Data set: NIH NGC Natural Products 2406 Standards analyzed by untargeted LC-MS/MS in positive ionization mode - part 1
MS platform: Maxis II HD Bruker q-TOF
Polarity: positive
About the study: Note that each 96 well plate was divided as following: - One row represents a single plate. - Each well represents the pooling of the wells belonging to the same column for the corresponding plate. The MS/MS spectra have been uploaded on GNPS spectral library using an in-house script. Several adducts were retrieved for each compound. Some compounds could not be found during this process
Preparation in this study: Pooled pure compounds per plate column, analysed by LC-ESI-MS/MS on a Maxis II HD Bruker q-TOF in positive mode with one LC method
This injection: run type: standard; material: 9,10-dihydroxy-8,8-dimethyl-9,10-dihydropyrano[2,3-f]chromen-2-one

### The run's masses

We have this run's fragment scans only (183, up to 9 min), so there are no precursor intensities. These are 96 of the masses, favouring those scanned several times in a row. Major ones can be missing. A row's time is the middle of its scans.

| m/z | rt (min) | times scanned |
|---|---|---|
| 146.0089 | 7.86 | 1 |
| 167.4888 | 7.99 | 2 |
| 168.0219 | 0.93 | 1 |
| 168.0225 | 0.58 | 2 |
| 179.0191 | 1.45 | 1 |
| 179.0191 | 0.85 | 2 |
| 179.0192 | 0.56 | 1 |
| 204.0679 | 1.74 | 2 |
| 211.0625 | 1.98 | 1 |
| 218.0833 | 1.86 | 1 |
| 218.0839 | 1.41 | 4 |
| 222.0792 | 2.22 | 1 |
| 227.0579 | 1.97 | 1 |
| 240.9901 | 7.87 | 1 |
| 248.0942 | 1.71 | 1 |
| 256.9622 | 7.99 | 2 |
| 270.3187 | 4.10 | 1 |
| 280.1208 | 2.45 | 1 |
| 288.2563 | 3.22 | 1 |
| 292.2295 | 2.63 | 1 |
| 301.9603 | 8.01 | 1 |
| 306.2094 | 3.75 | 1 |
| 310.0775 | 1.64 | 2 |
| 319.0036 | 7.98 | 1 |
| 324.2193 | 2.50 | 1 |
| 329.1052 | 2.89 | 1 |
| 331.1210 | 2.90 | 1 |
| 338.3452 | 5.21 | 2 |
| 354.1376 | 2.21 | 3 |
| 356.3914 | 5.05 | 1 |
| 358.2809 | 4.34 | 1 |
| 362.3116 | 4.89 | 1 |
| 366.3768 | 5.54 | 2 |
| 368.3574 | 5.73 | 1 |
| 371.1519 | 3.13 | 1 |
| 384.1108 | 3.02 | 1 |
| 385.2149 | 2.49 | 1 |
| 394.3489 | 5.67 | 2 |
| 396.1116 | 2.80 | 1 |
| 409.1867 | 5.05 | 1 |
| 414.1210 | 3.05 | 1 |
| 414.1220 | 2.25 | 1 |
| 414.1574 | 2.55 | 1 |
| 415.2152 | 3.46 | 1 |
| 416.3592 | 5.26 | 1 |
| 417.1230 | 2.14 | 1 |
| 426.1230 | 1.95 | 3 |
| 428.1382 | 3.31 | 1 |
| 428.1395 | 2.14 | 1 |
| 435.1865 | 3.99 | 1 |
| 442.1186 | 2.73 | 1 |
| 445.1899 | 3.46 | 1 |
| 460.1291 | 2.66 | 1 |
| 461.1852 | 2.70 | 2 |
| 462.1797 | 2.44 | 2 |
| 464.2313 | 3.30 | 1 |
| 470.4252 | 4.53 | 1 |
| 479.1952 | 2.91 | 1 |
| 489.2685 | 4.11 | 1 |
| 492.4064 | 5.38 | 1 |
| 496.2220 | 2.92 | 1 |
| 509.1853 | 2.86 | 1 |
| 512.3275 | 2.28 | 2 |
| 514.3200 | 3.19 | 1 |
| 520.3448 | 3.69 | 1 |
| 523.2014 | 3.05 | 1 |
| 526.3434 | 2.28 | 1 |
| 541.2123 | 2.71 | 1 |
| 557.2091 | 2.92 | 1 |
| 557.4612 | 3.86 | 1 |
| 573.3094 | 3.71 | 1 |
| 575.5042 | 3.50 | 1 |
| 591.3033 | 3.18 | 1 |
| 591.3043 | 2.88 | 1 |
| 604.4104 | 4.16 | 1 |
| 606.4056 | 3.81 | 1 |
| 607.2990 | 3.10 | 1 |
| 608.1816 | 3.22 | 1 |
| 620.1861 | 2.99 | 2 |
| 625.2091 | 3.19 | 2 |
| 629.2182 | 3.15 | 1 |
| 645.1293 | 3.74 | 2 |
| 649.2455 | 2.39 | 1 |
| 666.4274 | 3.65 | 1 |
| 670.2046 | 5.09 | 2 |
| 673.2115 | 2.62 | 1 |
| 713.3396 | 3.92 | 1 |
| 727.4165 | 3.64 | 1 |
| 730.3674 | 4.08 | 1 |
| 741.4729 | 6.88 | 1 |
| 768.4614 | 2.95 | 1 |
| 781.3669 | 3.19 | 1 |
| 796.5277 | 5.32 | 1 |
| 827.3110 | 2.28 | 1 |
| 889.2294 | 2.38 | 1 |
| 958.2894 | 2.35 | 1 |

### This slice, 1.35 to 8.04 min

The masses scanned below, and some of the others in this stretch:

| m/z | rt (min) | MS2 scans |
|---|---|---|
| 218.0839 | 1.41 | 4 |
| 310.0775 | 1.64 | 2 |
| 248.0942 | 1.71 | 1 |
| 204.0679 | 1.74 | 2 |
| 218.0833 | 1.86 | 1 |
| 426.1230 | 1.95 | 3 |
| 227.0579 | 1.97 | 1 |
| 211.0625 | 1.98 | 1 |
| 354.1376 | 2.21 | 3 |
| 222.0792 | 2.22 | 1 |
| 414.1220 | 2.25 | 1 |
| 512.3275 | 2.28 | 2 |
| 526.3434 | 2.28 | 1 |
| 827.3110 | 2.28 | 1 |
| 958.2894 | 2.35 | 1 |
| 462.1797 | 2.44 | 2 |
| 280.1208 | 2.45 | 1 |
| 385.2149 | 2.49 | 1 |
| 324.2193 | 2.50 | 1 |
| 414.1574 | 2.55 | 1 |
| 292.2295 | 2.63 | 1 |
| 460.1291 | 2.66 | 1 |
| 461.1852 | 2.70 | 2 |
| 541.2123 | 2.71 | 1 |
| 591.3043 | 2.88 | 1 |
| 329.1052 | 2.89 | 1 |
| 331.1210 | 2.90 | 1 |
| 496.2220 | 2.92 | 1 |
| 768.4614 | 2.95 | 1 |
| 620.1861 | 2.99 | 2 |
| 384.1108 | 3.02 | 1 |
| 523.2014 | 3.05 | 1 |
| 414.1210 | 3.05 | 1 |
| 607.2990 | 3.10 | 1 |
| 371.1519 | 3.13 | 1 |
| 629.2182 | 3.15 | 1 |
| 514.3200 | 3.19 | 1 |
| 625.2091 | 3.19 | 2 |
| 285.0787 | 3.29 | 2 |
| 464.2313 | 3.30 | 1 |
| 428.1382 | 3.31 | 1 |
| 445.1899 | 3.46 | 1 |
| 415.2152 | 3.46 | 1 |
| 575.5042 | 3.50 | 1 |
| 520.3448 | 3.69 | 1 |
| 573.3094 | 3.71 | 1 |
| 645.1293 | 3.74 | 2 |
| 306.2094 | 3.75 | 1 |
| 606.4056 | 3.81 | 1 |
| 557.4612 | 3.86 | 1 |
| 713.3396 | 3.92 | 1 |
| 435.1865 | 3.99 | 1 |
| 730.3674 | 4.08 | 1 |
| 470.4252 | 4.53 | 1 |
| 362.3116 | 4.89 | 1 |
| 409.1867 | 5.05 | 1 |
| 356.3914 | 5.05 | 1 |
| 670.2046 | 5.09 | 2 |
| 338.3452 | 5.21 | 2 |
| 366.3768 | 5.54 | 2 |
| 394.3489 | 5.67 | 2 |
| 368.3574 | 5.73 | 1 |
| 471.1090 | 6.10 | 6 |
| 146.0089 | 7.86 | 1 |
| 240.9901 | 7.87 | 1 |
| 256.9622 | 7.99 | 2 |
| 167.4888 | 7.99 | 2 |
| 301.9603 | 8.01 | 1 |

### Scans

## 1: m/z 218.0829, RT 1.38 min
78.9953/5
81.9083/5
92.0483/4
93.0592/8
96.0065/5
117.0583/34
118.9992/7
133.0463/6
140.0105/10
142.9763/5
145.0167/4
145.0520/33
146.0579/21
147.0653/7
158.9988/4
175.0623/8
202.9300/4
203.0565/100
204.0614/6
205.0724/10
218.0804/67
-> Likely formula C12H11NO3 ([M+H]+, ion C12H12NO3+). Estimated probability 0.71.
Peak formulas, by exact mass: m/z 218.0804 precursor; m/z 96.0065 C4H2NO2+ loss of C8H10O; m/z 92.0483 C6H6N+ loss of C6H6O3
Candidates for C12H11NO3 [M+H]+, with the chance of each: COC1=C(C)C(=O)c2ccnc(C)c2C1=O: 8%; 4-methoxy-6-methyl-[1,3]dioxolo[4,5-f]isoquinoline, COc1cc2c(C)nccc2c2c1OCO2: 5%; other: 87%

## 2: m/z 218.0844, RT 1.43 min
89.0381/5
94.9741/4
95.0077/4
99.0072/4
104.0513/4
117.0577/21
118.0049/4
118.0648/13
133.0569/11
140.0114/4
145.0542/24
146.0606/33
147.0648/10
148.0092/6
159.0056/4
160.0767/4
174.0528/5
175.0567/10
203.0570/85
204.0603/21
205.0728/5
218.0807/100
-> Ion formula probably C12H12NO3+. Estimated probability 0.73.
Peak formulas, by exact mass: m/z 218.0807 precursor; m/z 160.0767 C10H10NO+ loss of C2H2O2; m/z 146.0606 C9H8NO+ loss of C3H4O2; m/z 118.0648 C8H8N+ loss of C4H4O3; m/z 104.0513 C7H6N+ loss of C5H6O3; m/z 99.0072 C4H3O3+ loss of C8H9N; m/z 89.0381 C7H5+ loss of C5H7NO3
Candidates for C12H11NO3 [M+H]+, with the chance of each: COc1cc(C)nc2cc3c(cc12)OCO3 (in silico): 5%; 4-methoxy-9-methyl-[1,3]dioxolo[4,5-h]isoquinoline, COc1cc2ccnc(C)c2c2c1OCO2: 4%; COc1c2c(cc3c(C)nccc13)OCO2 (in silico): 3%; other: 88%

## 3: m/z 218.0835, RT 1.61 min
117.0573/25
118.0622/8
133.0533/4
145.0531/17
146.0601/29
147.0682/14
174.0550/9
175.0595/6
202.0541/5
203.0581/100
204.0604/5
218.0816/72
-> Ion formula probably C12H12NO3+. Estimated probability 0.73.
Peak formulas, by exact mass: m/z 218.0816 precursor; m/z 174.0550 C10H8NO2+ loss of C2H4O; m/z 146.0601 C9H8NO+ loss of C3H4O2
Candidates for C12H11NO3 [M+H]+, with the chance of each: COc1cc(C)nc2cc3c(cc12)OCO3 (in silico): 5%; 4-methoxy-9-methyl-[1,3]dioxolo[4,5-h]isoquinoline, COc1cc2ccnc(C)c2c2c1OCO2: 4%; COc1c2c(cc3c(C)nccc13)OCO2 (in silico): 3%; other: 88%

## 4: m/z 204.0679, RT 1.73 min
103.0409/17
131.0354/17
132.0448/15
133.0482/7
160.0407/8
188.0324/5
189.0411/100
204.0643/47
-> Probably not a sample metabolite as such: calcium adduct ion, CaC10H14NO+. Estimated probability 0.59.

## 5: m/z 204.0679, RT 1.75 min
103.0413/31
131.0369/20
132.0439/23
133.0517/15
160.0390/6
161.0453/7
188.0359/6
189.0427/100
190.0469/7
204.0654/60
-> Probably not a sample metabolite as such: calcium adduct ion, CaC10H14NO+. Estimated probability 0.59.

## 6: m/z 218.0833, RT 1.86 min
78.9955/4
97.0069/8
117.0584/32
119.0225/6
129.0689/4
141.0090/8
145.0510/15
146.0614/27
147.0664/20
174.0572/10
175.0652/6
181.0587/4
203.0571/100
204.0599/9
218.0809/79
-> Ion formula probably C12H12NO3+. Estimated probability 0.73.
Peak formulas, by exact mass: m/z 218.0809 precursor; m/z 146.0614 C9H8NO+ loss of C3H4O2; m/z 129.0689 C10H9+ loss of C2H3NO3
Candidates for C12H11NO3 [M+H]+, with the chance of each: COc1cc(C)nc2cc3c(cc12)OCO3 (in silico): 5%; 4-methoxy-9-methyl-[1,3]dioxolo[4,5-h]isoquinoline, COc1cc2ccnc(C)c2c2c1OCO2: 4%; COc1c2c(cc3c(C)nccc13)OCO2 (in silico): 3%; other: 88%

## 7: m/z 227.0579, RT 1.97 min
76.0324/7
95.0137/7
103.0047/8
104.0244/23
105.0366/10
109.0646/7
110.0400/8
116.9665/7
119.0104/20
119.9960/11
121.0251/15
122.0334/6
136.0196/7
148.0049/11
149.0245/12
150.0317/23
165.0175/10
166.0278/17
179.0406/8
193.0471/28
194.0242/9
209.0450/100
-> Ion formula probably C10H11O6+. Estimated probability 0.66.
Peak formulas, by exact mass: m/z 209.0450 C10H9O5+ loss of H2O; m/z 165.0175 C8H5O4+ loss of C2H6O2; m/z 149.0245 C8H5O3+ loss of C2H6O3; m/z 109.0646 C7H9O+ loss of C3H2O5; m/z 95.0137 C5H3O2+ loss of C5H8O4
Candidates for C10H10O6 [M+H]+, with the chance of each: 3,4-Dimethoxyphthalic acid, COc1ccc(C(=O)O)c(C(=O)O)c1OC: 7%; 4,5-Dimethoxyphthalic acid, COc1cc(C(=O)O)c(C(=O)O)cc1OC: 4%; 3,6,7-trihydroxy-5-methoxy-4-methyl-3H-2-benzofuran-1-one, COc1c(C)c2c(c(O)c1O)C(=O)OC2O: 3%; other: 86%

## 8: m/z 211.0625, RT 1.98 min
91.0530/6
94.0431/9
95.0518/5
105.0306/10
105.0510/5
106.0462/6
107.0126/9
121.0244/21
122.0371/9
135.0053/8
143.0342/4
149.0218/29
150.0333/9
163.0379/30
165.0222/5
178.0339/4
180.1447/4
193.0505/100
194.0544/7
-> Ion formula probably C10H11O5+. This scan alone may not settle the call. Estimated probability 0.60.
Peak formulas, by exact mass: m/z 193.0505 C10H9O4+ loss of H2O; m/z 163.0379 C9H7O3+ loss of CH4O2; m/z 149.0218 C8H5O3+ loss of C2H6O2; m/z 143.0342 C6H7O4+ loss of C4H4O; m/z 91.0530 C7H7+ loss of C3H4O5

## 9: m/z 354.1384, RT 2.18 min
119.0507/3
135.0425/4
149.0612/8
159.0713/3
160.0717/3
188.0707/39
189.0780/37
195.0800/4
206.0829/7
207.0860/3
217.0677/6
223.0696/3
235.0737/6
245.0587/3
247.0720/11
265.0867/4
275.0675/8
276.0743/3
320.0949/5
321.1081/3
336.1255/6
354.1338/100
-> Probably not a sample metabolite as such: calcium adduct ion, CaC17H22N4O2+. Estimated probability 0.62.

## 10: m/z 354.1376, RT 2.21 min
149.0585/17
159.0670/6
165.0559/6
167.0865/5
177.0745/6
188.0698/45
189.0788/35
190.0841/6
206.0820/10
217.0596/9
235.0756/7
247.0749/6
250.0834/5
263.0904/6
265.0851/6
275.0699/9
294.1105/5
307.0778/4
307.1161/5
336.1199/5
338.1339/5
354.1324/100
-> Probably not a sample metabolite as such: calcium adduct ion, CaC17H22N4O2+. Estimated probability 0.62.

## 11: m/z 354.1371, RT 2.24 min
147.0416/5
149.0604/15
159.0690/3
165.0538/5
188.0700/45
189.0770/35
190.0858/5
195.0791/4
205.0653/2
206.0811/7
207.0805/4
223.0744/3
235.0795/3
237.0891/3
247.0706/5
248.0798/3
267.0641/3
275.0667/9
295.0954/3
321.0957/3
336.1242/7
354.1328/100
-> Probably not a sample metabolite as such: calcium adduct ion, CaC17H22N4O2+. Estimated probability 0.62.

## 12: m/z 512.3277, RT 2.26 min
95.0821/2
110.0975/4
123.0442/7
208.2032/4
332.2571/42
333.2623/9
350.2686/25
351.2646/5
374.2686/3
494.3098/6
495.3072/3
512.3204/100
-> Likely formula C27H45NO8 ([M+H]+, ion C27H46NO8+). Estimated probability 0.94.
Peak formulas, by exact mass: m/z 512.3204 precursor; m/z 494.3098 C27H44NO7+ loss of H2O; m/z 374.2686 C23H36NO3+ loss of C4H10O5; m/z 351.2646 C25H35O+; m/z 350.2686 C21H36NO3+ loss of C6H10O5; m/z 332.2571 C21H34NO2+ loss of C6H12O6; m/z 123.0442 C7H7O2+; m/z 110.0975 C7H12N+

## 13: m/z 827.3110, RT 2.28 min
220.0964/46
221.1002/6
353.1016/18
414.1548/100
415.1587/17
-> The ion is C44H47N2O14+. Estimated probability 1.00.
Peak formulas, by exact mass: m/z 414.1548 C22H24NO7+; m/z 220.0964 C12H14NO3+

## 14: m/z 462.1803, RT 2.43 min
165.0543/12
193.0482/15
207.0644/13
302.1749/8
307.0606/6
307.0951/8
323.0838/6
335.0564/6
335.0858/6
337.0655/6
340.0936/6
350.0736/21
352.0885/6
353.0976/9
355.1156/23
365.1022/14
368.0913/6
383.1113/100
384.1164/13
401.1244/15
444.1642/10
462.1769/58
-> Ion formula probably C23H28NO9+. Estimated probability 0.56.
Peak formulas, by exact mass: m/z 462.1769 precursor; m/z 444.1642 C23H26NO8+ loss of H2O; m/z 401.1244 C21H21O8+ loss of C2H7NO; m/z 383.1113 C21H19O7+; m/z 365.1022 C21H17O6+; m/z 355.1156 C20H19O6+ loss of C3H9NO3; m/z 302.1749 C18H24NO3+ loss of C5H4O6; m/z 207.0644 C11H11O4+; m/z 193.0482 C10H9O4+; m/z 165.0543 C9H9O3+

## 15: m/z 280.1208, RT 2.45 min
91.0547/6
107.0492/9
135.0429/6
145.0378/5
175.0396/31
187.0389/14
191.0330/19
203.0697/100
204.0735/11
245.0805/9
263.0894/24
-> [M+NH4]+ of C14H14O5; best candidate, uncertain: Khellactone, CC1(C)Oc2ccc3ccc(=O)oc3c2C(O)C1O. Estimated probability 0.56.
Peak formulas, by exact mass: m/z 263.0894 C14H15O5+ loss of NH3; m/z 245.0805 C14H13O4+ loss of H2O + NH3; m/z 203.0697 C12H11O3+ loss of C2H7NO2; m/z 191.0330 C10H7O4+ loss of C4H11NO; m/z 187.0389 C11H7O3+; m/z 175.0396 C10H7O3+ loss of C4H11NO2; m/z 135.0429 C8H7O2+ loss of C6H11NO3; m/z 107.0492 C7H7O+ loss of C7H11NO4; m/z 91.0547 C7H7+ loss of C7H11NO5
Candidates for C14H14O5 [M+NH4]+, with the chance of each: Khellactone, CC1(C)Oc2ccc3ccc(=O)oc3c2C(O)C1O: 56%; other: 44%

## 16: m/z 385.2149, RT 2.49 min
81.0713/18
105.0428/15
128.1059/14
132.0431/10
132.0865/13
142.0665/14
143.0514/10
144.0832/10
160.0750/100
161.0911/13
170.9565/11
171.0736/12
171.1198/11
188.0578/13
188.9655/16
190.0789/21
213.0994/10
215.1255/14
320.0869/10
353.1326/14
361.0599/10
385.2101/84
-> Ion formula probably C22H29N2O4+. This scan alone may not settle the call. Estimated probability 0.66.
Peak formulas, by exact mass: m/z 385.2101 precursor; m/z 215.1255 C11H19O4+ loss of C11H10N2; m/z 161.0911 C6H13N2O3+; m/z 160.0750 C10H10NO+; m/z 142.0665 C10H8N+; m/z 132.0431 C8H6NO+; m/z 128.1059 C7H14NO+; m/z 81.0713 C6H9+

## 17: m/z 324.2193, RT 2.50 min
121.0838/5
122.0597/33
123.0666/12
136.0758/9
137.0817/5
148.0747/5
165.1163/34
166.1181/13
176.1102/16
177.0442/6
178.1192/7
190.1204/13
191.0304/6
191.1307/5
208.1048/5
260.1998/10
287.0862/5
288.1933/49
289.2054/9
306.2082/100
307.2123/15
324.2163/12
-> Ion formula probably C18H30NO4+. Estimated probability 0.62.
Peak formulas, by exact mass: m/z 324.2163 precursor; m/z 306.2082 C18H28NO3+ loss of H2O; m/z 288.1933 C18H26NO2+ loss of 2 H2O; m/z 260.1998 C17H26NO+ loss of CH2O2 + H2O; m/z 148.0747 C9H10NO+ loss of C9H20O3; m/z 137.0817 C5H13O4+ loss of C13H17N; m/z 136.0758 C8H10NO+ loss of C10H20O3; m/z 123.0666 C4H11O4+; m/z 122.0597 C7H8NO+

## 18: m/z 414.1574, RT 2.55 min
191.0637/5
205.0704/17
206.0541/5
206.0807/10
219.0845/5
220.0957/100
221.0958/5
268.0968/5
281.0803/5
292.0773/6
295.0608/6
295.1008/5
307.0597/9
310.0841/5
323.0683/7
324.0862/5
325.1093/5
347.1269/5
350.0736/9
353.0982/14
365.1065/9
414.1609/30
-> [M+H]+ of C22H23NO7: Noscapine, COc1ccc2c(c1OC)C(=O)OC2C1c2c(cc3c(c2OC)OCO3)CCN1C, or an isomer much like it. Estimated probability 0.95.
Peak formulas, by exact mass: m/z 353.0982 C20H17O6+ loss of C2H7NO; m/z 325.1093 C19H17O5+ loss of C3H7NO2; m/z 324.0862 C18H14NO5+ loss of C4H10O2; m/z 310.0841 C21H12NO2+; m/z 295.0608 C17H11O5+ loss of C5H13NO2; m/z 281.0803 C17H13O4+ loss of C5H11NO3; m/z 268.0968 C16H14NO3+ loss of C6H10O4; m/z 221.0958 C16H13O+ loss of C6H11NO6; m/z 220.0957 C12H14NO3+ loss of C10H10O4; m/z 219.0845 C9H15O6+ loss of C13H9NO; m/z 206.0807 C11H12NO3+; m/z 205.0704 C8H13O6+
Candidates for C22H23NO7 [M+H]+, with the chance of each: Noscapine, COc1ccc2c(c1OC)C(=O)OC2C1c2c(cc3c(c2OC)OCO3)CCN1C: 13%; other: 87%

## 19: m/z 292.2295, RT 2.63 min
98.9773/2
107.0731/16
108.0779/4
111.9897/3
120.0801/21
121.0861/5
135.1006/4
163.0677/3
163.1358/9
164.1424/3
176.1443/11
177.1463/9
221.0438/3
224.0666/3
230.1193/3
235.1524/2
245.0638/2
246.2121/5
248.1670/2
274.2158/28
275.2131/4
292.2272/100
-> Ion formula probably C18H30NO2+. Estimated probability 0.80.
Peak formulas, by exact mass: m/z 292.2272 precursor; m/z 274.2158 C18H28NO+ loss of H2O; m/z 248.1670 C15H22NO2+ loss of C3H8; m/z 176.1443 C12H18N+ loss of C6H12O2; m/z 164.1424 C11H18N+ loss of C7H12O2; m/z 120.0801 C8H10N+ loss of C10H20O2

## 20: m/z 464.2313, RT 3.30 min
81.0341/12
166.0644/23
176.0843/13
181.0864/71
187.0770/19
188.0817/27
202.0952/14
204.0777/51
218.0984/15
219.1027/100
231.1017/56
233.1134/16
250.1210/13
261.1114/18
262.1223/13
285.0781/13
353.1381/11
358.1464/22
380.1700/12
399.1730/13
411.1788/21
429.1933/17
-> The ion is C24H34NO8+. Estimated probability 1.00.
Peak formulas, by exact mass: m/z 429.1933 C24H29O7+ loss of H2O + NH3; m/z 411.1788 C24H27O6+ loss of 2 H2O + NH3; m/z 380.1700 C19H26NO7+ loss of C5H8O; m/z 358.1464 C16H24NO8+ loss of C8H10; m/z 353.1381 C21H21O5+; m/z 261.1114 C15H17O4+; m/z 250.1210 C17H16NO+; m/z 231.1017 C14H15O3+; m/z 219.1027 C13H15O3+; m/z 218.0984 C16H12N+; m/z 187.0770 C12H11O2+; m/z 181.0864 C10H13O3+; m/z 166.0644 C12H8N+; m/z 81.0341 C5H5O+

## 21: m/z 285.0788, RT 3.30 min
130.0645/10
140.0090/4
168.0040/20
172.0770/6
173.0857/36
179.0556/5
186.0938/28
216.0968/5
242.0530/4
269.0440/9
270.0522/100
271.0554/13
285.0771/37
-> [M+H]+ of C16H12O5; probably Genkwanin, COc1cc(O)c2c(=O)cc(-c3ccc(O)cc3)oc2c1 or a near isomer. This scan alone may not settle the call. Estimated probability 0.79.
Peak formulas, by exact mass: m/z 285.0771 precursor; m/z 269.0440 C15H9O5+ loss of CH4
Candidates for C16H12O5 [M+H]+, with the chance of each: Genkwanin, COc1cc(O)c2c(=O)cc(-c3ccc(O)cc3)oc2c1: 31%; 5-hydroxy-2-(3-hydroxyphenyl)-7-methoxychromen-4-one, COc1cc(O)c2c(=O)cc(-c3cccc(O)c3)oc2c1: 8%; other: 61%

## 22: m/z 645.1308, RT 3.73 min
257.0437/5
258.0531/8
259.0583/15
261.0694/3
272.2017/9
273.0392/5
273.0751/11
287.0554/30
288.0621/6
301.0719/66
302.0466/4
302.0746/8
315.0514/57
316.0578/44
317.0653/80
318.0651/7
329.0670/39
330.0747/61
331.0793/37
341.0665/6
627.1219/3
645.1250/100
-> Likely formula C33H24O14 ([M+H]+, ion C33H25O14+). Estimated probability 0.94.
Peak formulas, by exact mass: m/z 645.1250 precursor; m/z 341.0665 C18H13O7+; m/z 329.0670 C17H13O7+; m/z 317.0653 C16H13O7+; m/z 315.0514 C16H11O7+; m/z 301.0719 C16H13O6+; m/z 287.0554 C15H11O6+; m/z 273.0751 C15H13O5+; m/z 273.0392 C14H9O6+; m/z 259.0583 C14H11O5+; m/z 257.0437 C14H9O5+

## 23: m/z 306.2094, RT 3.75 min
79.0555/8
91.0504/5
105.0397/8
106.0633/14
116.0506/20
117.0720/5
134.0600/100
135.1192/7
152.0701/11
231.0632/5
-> Likely formula C18H27NO3 ([M+H]+, ion C18H28NO3+). Estimated probability 0.71.
Peak formulas, by exact mass: m/z 152.0701 C8H10NO2+ loss of C10H18O; m/z 134.0600 C8H8NO+ loss of C10H20O2; m/z 116.0506 C8H6N+ loss of C10H22O3; m/z 106.0633 C7H8N+; m/z 79.0555 C6H7+
Candidates for C18H27NO3 [M+H]+, with the chance of each: (2,6-dimethyl-8-oxooctan-2-yl) 2-(methylamino)benzoate, CNc1ccccc1C(=O)OC(C)(C)CCCC(C)CC=O: 39%; other: 61%

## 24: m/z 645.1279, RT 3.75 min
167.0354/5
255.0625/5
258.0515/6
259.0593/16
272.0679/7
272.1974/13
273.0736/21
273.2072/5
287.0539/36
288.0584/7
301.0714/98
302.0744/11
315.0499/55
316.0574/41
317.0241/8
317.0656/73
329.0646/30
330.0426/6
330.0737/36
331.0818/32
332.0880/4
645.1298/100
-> The ion is C33H25O14+. Estimated probability 0.96.
Peak formulas, by exact mass: m/z 645.1298 precursor; m/z 331.0818 C17H15O7+; m/z 329.0646 C17H13O7+; m/z 317.0656 C16H13O7+; m/z 315.0499 C16H11O7+; m/z 301.0714 C16H13O6+; m/z 287.0539 C15H11O6+; m/z 273.0736 C15H13O5+; m/z 259.0593 C14H11O5+; m/z 255.0625 C15H11O4+; m/z 167.0354 C8H7O4+

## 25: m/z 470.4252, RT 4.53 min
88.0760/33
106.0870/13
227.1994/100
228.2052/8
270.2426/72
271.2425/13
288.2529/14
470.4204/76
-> The ion is C28H56NO4+. Estimated probability 1.00.
Peak formulas, by exact mass: m/z 470.4204 precursor; m/z 288.2529 C16H34NO3+ loss of C12H22O; m/z 270.2426 C16H32NO2+; m/z 227.1994 C14H27O2+; m/z 106.0870 C4H12NO2+; m/z 88.0760 C4H10NO+

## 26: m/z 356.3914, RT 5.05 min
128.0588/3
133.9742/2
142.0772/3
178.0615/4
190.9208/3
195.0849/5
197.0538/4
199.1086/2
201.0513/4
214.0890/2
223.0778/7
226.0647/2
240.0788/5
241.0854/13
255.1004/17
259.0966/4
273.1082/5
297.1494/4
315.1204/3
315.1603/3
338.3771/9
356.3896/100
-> Ion formula probably C23H50NO+. This scan alone may not settle the call.

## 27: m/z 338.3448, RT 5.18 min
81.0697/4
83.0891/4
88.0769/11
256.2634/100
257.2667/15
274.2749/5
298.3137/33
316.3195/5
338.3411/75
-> [M+H]+ of C22H43NO; probably N-cyclohexylhexadecanamide, CCCCCCCCCCCCCCCC(=O)NC1CCCCC1 or a near isomer. Estimated probability 0.71.
Peak formulas, by exact mass: m/z 338.3411 precursor; m/z 298.3137 C19H40NO+ loss of C3H4; m/z 256.2634 C16H34NO+ loss of C6H10; m/z 88.0769 C4H10NO+; m/z 81.0697 C6H9+

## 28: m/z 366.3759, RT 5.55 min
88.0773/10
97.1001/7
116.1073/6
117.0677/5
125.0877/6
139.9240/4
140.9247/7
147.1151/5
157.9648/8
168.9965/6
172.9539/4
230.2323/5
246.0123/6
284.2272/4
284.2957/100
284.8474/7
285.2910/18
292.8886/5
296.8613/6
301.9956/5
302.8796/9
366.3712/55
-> [M+H]+ of C24H47NO; probably N-cyclohexyloctadecanamide, CCCCCCCCCCCCCCCCCC(=O)NC1CCCCC1 or a near isomer. This scan alone may not settle the call. Estimated probability 0.73.
Peak formulas, by exact mass: m/z 366.3712 precursor; m/z 284.2957 C18H38NO+ loss of C6H10; m/z 147.1151 C11H15+; m/z 116.1073 C6H14NO+; m/z 97.1001 C7H13+; m/z 88.0773 C4H10NO+

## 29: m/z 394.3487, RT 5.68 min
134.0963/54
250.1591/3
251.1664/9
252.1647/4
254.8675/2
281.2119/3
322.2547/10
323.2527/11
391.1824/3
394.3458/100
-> [M+H]+ of C28H43N; best candidate, uncertain: DODPA, CC(C)(C)CC(C)(C)c1ccc(Nc2ccc(C(C)(C)CC(C)(C)C)cc2)cc1. This scan alone may not settle the call. Estimated probability 0.58.
Peak formulas, by exact mass: m/z 394.3458 precursor; m/z 322.2547 C23H32N+ loss of C5H12; m/z 134.0963 C9H12N+
Candidates for C28H43N [M+H]+, with the chance of each: DODPA, CC(C)(C)CC(C)(C)c1ccc(Nc2ccc(C(C)(C)CC(C)(C)C)cc2)cc1: 58%; CCCCCC(C)(C)c1ccc(Nc2ccc(C(C)(C)CCCCC)cc2)cc1: 10%; CCC(C)(C)C(C)(C)c1ccc(Nc2ccc(C(C)(C)C(C)(C)CC)cc2)cc1: 3%; other: 29%

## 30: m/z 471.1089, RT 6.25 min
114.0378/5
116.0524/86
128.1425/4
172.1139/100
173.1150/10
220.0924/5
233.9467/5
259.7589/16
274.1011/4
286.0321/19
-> Probably not a sample metabolite as such: aluminium adduct ion, AlC17H25O12Na+. Estimated probability 0.61.

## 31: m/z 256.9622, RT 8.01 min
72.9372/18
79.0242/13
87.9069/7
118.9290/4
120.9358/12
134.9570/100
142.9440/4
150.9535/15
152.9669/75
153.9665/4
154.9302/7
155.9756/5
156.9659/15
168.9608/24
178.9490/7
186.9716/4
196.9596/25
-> Reads as inorganic or metal-containing ion. Estimated probability 0.80.

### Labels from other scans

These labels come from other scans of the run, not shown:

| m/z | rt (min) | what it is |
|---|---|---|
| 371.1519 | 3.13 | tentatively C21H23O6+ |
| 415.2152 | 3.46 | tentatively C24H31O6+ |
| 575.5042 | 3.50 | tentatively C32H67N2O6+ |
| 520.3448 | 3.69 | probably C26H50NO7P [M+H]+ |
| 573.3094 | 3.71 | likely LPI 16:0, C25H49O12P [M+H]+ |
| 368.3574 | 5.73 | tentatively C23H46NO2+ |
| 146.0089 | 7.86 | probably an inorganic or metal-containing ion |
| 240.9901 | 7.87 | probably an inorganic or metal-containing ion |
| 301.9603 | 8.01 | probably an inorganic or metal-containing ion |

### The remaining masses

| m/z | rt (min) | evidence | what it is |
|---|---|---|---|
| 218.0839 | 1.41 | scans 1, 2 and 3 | probably C12H11NO3 [M+H]+ |
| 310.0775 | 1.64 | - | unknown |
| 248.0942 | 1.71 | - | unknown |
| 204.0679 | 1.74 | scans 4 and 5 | probably a calcium adduct ion |
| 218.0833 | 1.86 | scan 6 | tentatively C12H12NO3+ |
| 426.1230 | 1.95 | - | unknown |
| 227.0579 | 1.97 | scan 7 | tentatively C10H11O6+ |
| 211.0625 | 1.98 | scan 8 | tentatively C10H11O5+ |
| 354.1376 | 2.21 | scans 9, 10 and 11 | probably a calcium adduct ion |
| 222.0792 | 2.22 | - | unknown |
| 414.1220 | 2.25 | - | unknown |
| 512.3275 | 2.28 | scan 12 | probably C27H45NO8 [M+H]+ |
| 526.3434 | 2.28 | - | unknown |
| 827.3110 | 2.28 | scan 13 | C44H47N2O14+ |
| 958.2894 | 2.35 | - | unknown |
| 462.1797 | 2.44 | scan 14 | tentatively C23H28NO9+ |
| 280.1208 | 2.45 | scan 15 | tentatively Khellactone, C14H14O5 [M+NH4]+ |
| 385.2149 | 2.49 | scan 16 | tentatively C22H29N2O4+ |
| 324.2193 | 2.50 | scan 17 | tentatively C18H30NO4+ |
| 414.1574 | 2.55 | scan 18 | Noscapine or an isomer, C22H23NO7 [M+H]+ |
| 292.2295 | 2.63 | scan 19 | tentatively C18H30NO2+ |
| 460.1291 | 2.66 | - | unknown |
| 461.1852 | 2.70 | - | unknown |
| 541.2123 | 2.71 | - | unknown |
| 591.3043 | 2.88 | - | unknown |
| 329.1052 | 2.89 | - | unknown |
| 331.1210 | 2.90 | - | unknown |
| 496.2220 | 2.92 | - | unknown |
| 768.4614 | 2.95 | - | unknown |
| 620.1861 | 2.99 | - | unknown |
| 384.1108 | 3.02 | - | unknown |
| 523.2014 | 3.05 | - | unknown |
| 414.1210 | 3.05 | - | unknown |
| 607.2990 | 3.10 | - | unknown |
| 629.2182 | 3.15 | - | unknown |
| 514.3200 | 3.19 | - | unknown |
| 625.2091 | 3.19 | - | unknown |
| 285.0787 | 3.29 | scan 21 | likely Genkwanin or an isomer, C16H12O5 [M+H]+ |
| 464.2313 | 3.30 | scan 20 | C24H34NO8+ |
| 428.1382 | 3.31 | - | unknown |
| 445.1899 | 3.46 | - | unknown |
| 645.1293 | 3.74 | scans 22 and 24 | probably C33H24O14 [M+H]+ |
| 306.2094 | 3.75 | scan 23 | probably C18H27NO3 [M+H]+ |
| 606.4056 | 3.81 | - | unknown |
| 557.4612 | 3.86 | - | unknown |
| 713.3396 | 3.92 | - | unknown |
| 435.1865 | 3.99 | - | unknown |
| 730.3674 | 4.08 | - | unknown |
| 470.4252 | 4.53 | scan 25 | C28H56NO4+ |
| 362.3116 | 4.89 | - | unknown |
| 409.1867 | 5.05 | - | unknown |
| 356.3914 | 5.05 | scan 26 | tentatively C23H50NO+ |
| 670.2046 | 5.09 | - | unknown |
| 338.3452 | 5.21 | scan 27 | likely N-cyclohexylhexadecanamide or an isomer, C22H43NO [M+H]+, usually a lab contaminant |
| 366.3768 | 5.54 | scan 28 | likely N-cyclohexyloctadecanamide or an isomer, C24H47NO [M+H]+, usually a lab contaminant |
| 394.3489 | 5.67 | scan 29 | tentatively DODPA, C28H43N [M+H]+, usually a lab contaminant |
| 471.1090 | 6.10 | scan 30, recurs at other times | probably an aluminium adduct ion (perhaps background, or a peak's tail) |
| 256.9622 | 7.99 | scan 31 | probably an inorganic or metal-containing ion |
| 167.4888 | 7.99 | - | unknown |